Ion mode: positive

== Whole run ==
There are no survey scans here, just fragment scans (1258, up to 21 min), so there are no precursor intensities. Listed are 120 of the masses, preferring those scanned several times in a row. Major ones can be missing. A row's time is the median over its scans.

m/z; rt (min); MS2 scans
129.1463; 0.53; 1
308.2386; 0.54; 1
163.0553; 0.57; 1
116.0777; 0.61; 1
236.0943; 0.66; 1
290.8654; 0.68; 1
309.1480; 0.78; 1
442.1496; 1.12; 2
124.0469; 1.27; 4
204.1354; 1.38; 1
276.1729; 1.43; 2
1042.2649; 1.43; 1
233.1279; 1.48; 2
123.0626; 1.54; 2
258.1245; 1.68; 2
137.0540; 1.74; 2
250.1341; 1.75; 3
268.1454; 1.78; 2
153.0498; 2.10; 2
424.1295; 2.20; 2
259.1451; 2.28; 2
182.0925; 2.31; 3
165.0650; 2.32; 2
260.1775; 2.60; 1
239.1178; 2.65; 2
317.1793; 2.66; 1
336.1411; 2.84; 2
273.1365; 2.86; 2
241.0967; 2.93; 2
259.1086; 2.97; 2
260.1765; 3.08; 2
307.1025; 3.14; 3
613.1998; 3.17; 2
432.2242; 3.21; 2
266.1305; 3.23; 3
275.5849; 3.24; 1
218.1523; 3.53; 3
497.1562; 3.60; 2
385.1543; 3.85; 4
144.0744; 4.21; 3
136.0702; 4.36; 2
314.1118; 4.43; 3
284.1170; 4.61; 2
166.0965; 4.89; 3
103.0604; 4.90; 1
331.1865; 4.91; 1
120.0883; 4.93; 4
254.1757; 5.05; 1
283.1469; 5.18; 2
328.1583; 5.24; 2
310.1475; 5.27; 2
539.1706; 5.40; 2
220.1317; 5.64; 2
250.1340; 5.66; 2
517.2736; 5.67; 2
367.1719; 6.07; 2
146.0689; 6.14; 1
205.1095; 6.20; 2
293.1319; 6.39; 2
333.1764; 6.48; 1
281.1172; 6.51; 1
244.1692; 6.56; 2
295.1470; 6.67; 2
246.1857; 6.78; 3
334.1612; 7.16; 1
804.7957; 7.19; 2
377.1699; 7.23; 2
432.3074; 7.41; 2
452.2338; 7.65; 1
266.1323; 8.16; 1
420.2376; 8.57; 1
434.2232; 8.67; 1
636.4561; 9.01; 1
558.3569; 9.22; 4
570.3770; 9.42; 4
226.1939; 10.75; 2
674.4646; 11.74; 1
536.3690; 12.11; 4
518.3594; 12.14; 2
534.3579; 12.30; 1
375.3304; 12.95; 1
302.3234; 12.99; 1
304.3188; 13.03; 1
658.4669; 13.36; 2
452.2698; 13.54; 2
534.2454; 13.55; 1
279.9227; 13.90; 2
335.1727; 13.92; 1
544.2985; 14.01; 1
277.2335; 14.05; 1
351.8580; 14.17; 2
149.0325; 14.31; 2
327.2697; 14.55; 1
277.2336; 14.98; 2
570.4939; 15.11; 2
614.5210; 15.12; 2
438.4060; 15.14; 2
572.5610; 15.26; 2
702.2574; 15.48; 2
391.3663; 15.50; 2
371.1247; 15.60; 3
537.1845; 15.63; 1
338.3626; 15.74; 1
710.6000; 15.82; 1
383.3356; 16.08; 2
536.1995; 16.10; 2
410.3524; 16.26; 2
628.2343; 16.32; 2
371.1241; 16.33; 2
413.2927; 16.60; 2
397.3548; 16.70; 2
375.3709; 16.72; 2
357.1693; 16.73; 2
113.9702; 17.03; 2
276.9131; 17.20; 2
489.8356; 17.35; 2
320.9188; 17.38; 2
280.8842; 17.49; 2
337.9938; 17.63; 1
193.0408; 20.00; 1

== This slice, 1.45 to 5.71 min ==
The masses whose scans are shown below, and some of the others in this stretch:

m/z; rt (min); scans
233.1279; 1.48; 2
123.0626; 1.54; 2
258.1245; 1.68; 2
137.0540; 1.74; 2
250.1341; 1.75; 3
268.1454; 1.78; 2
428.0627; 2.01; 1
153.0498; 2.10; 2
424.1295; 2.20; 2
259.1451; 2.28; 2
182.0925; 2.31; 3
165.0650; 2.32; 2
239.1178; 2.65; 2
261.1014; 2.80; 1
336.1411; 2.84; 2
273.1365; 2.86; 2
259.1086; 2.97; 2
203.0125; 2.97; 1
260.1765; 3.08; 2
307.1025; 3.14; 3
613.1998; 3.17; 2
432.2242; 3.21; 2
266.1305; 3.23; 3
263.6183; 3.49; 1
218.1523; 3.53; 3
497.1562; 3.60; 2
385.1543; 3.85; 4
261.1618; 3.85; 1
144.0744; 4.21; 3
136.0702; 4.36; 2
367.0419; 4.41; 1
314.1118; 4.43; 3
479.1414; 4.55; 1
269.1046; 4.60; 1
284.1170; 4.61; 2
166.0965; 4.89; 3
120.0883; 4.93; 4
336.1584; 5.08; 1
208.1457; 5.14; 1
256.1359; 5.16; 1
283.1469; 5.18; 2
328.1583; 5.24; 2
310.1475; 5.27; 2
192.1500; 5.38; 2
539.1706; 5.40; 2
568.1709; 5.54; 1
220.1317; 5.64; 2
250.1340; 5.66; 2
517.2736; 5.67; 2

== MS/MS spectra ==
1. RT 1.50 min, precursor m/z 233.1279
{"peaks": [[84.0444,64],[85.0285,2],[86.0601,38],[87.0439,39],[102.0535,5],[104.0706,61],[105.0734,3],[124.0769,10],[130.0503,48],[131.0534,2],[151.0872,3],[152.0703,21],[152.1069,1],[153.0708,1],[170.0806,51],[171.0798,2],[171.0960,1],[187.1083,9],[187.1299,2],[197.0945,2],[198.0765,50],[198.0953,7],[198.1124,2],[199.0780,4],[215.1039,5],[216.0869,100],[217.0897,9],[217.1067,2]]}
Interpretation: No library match. No formula scored well. By mass alone: 104.0706 C4H10NO2+, 102.0535 C4H8NO2+, 87.0439 C4H7O2+, 86.0601 C4H8NO+.

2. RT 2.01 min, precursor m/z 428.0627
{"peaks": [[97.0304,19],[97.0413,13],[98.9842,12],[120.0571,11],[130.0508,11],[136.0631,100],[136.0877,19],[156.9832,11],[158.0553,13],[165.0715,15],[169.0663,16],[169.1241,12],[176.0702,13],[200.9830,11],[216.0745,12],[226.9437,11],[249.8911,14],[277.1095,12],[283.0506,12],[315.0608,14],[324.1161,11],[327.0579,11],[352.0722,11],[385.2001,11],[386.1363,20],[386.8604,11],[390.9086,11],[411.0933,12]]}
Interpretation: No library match. No formula scored well. By mass alone: 97.0413 C4H5N2O+, 97.0304 C5H5O2+.

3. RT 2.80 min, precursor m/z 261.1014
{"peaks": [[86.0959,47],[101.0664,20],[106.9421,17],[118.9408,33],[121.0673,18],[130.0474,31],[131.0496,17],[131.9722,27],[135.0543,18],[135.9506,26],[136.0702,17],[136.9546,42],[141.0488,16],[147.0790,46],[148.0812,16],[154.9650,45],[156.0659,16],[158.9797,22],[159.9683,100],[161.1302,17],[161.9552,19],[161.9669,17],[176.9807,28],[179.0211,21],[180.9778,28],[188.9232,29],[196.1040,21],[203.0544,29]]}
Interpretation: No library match. No formula scored well. By mass alone: 86.0959 C5H12N+. Commonly read as 86.0959 (leucine or isoleucine immonium), though other structures fit.

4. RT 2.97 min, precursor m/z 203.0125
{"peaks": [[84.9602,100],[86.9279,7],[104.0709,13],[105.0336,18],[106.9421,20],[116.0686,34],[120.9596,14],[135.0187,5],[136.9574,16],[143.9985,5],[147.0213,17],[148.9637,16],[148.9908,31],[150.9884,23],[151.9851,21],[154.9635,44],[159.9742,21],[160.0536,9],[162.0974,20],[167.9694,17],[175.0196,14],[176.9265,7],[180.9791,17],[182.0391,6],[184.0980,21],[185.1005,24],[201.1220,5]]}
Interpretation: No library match. No formula scored well. Precursor loses H3PO4 to 105.0336.

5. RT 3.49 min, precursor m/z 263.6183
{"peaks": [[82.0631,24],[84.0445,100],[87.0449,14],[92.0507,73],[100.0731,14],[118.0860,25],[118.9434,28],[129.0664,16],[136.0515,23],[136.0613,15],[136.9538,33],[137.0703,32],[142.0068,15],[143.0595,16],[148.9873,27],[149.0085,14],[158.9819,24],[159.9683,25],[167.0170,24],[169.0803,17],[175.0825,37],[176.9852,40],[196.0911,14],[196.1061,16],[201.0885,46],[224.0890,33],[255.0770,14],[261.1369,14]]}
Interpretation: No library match. No formula scored well.

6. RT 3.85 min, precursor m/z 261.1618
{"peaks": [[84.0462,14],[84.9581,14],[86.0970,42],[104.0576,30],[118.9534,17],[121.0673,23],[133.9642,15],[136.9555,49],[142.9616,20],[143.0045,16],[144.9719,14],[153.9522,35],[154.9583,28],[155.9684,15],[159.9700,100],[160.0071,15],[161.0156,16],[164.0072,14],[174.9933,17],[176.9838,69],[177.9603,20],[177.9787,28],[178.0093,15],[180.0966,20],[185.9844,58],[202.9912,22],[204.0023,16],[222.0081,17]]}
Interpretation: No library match. No formula scored well. By mass alone: 86.0970 C5H12N+, 84.0462 C4H6NO+. Commonly read as 86.0970 (leucine or isoleucine immonium), though other structures fit.

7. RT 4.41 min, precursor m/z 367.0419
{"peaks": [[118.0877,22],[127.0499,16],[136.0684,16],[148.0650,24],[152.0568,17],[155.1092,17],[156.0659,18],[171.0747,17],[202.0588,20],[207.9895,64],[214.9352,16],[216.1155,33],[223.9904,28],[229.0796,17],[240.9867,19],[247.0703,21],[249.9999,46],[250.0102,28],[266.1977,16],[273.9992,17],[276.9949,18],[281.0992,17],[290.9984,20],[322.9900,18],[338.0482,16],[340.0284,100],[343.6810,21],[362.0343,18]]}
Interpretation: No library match. No formula scored well. Precursor loses HCN to 340.0284. By mass alone: 118.0877 C5H12NO2+.

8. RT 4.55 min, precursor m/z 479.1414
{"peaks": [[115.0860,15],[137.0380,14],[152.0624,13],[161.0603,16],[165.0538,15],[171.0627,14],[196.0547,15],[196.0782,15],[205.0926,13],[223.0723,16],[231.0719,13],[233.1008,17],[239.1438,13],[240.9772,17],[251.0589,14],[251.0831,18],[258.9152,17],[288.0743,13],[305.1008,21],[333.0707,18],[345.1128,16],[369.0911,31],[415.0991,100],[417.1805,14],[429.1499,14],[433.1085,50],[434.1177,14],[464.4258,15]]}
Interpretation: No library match. No formula scored well. Precursor loses CH3NO to 434.1177. By mass alone: 115.0860 C5H11N2O+.

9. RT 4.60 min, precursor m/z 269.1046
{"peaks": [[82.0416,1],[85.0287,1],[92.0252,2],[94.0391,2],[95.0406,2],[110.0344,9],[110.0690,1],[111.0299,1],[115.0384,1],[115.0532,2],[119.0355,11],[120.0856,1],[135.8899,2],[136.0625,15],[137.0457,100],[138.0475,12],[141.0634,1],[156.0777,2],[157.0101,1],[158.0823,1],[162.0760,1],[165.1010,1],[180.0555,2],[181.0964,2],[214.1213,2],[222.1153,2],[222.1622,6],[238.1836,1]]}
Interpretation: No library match. Formula candidates: C14H13N4O2+, score 0.30.

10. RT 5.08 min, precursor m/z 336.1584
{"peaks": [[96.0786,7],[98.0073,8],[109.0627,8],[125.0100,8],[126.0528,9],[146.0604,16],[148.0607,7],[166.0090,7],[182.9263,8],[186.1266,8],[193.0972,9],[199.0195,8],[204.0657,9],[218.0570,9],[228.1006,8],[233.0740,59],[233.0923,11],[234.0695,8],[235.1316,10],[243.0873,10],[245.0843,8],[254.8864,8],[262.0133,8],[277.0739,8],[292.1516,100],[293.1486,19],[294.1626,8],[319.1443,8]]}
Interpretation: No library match. Formula candidates: C16H22N3O5+, score 0.50. If right, neutral C16H21N3O5, [M+H]+. Assuming C16H22N3O5+: assigned ions: 293.1486 C15H21N2O4+, 233.0923 C12H13N2O3+, 233.0740 C15H9N2O+, 218.0570 C10H8N3O3+, 204.0657 C11H10NO3+, 193.0972 C10H13N2O2+, 186.1266 C13H16N+, 148.0607 C5H10NO4+, 146.0604 C9H8NO+. Precursor loses HNCO to 293.1486.

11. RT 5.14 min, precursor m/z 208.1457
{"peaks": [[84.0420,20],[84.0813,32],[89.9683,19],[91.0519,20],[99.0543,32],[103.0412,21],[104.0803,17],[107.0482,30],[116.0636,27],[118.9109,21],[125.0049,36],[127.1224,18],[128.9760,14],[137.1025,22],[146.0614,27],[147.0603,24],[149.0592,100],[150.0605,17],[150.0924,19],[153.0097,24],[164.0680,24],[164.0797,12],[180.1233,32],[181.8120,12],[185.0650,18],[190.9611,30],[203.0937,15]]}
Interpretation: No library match. No formula scored well. By mass alone: 127.1224 C7H15N2+, 104.0803 C3H10N3O+, 84.0813 C5H10N+. Commonly read as 84.0813 (lysine or pipecolate immonium), though other structures fit.

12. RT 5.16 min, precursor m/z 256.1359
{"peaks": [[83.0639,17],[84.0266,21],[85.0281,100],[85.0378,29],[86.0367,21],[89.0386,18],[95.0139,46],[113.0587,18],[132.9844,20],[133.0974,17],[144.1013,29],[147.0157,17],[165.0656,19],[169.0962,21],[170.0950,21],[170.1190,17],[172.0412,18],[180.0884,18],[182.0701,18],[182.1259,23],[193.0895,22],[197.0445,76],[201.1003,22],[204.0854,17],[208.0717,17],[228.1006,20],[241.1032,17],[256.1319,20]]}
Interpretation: Ion formula probably C16H18NO2+.

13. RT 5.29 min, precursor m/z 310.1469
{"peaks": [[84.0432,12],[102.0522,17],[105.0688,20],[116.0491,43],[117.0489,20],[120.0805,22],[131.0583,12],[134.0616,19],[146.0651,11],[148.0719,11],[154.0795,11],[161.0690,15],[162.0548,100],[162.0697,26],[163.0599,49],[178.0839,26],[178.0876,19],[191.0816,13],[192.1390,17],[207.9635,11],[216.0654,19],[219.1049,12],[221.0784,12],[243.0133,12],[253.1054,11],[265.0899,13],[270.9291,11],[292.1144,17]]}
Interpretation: Ion formula probably C19H20NO3+.

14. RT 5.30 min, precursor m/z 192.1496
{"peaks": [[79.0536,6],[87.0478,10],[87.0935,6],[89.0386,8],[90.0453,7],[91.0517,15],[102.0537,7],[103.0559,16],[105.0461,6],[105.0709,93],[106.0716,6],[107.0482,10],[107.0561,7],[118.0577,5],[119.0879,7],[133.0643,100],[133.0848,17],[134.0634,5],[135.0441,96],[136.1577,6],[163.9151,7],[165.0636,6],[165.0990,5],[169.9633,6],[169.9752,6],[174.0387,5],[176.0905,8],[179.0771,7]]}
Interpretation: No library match. No formula scored well. By mass alone: 87.0935 C4H11N2+.

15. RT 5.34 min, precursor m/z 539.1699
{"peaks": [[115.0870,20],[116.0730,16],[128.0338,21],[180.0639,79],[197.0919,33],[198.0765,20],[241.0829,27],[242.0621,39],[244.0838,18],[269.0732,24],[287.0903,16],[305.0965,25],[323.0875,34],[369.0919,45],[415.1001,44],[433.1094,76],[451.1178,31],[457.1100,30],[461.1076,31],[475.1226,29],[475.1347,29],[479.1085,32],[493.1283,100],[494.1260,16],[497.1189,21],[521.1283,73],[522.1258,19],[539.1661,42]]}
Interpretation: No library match. Formula candidates: C27H27N2O10+, score 0.21. Precursor loses C3H6 to 497.1189, C2H6O to 493.1283. By mass alone: 115.0870 C5H11N2O+.

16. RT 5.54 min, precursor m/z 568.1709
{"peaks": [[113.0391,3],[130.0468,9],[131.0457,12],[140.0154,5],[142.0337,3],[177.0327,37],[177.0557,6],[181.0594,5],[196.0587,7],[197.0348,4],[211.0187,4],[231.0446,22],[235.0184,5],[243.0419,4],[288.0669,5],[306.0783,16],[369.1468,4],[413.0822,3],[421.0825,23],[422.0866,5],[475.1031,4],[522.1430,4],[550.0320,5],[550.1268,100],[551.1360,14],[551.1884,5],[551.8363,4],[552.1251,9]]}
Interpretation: Ion formula probably C25H30NO14+.
Assigned peaks: 551.1360 C25H27O14+ (loss of NH3) | 306.0783 C18H12NO4+ | 288.0669 C18H10NO3+ | 177.0557 C10H9O3+

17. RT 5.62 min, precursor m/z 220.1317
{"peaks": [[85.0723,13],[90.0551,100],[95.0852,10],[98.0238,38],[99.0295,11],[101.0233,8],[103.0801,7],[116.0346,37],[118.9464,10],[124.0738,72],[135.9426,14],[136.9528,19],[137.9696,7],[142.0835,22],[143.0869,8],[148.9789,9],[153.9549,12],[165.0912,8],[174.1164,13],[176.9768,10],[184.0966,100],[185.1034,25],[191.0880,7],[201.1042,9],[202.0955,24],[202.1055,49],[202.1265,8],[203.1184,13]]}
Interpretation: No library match. No formula scored well. Precursor loses C6H6 to 142.0835. By mass alone: 90.0551 C3H8NO2+.

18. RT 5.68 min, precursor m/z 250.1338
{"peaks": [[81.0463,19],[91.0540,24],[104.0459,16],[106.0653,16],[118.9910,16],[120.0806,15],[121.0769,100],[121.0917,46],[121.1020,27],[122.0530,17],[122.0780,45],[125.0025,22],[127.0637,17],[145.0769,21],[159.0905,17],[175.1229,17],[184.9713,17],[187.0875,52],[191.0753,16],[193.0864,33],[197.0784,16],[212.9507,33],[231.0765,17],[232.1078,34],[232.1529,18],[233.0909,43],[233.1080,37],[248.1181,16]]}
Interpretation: Ion formula probably C16H16N3+. A better scan would help confirm this. Much of the strong signal is not assigned to this ion.

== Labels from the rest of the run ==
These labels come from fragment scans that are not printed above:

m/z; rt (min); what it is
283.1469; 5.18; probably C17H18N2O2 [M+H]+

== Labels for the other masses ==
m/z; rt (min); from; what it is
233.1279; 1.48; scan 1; unknown
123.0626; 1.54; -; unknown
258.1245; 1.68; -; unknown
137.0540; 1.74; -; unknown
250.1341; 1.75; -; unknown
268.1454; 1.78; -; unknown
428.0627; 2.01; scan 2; unknown
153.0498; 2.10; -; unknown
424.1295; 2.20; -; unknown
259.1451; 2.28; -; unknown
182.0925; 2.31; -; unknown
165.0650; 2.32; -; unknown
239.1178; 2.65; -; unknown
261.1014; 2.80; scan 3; unknown
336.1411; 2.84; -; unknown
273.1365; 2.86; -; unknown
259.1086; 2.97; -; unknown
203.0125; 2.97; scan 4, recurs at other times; unknown (perhaps background, or a peak's tail)
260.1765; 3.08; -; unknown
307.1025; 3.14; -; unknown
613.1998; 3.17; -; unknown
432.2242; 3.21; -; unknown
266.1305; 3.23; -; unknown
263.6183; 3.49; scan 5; unknown
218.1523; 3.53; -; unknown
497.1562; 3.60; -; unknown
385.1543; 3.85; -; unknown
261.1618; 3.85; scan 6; unknown
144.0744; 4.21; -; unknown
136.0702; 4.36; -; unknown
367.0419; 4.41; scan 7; unknown
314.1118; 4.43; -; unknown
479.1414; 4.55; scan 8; unknown
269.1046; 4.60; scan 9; unknown
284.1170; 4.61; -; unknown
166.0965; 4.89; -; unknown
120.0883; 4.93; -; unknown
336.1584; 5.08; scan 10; unknown
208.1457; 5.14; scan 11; unknown
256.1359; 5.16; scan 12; tentatively C16H18NO2+
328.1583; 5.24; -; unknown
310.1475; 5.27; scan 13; tentatively C19H20NO3+
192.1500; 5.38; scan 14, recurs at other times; unknown (perhaps background, or a peak's tail)
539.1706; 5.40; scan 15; unknown
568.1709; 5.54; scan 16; tentatively C25H30NO14+
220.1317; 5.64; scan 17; unknown
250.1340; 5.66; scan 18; tentatively C16H16N3+ (the spectrum may be mixed)
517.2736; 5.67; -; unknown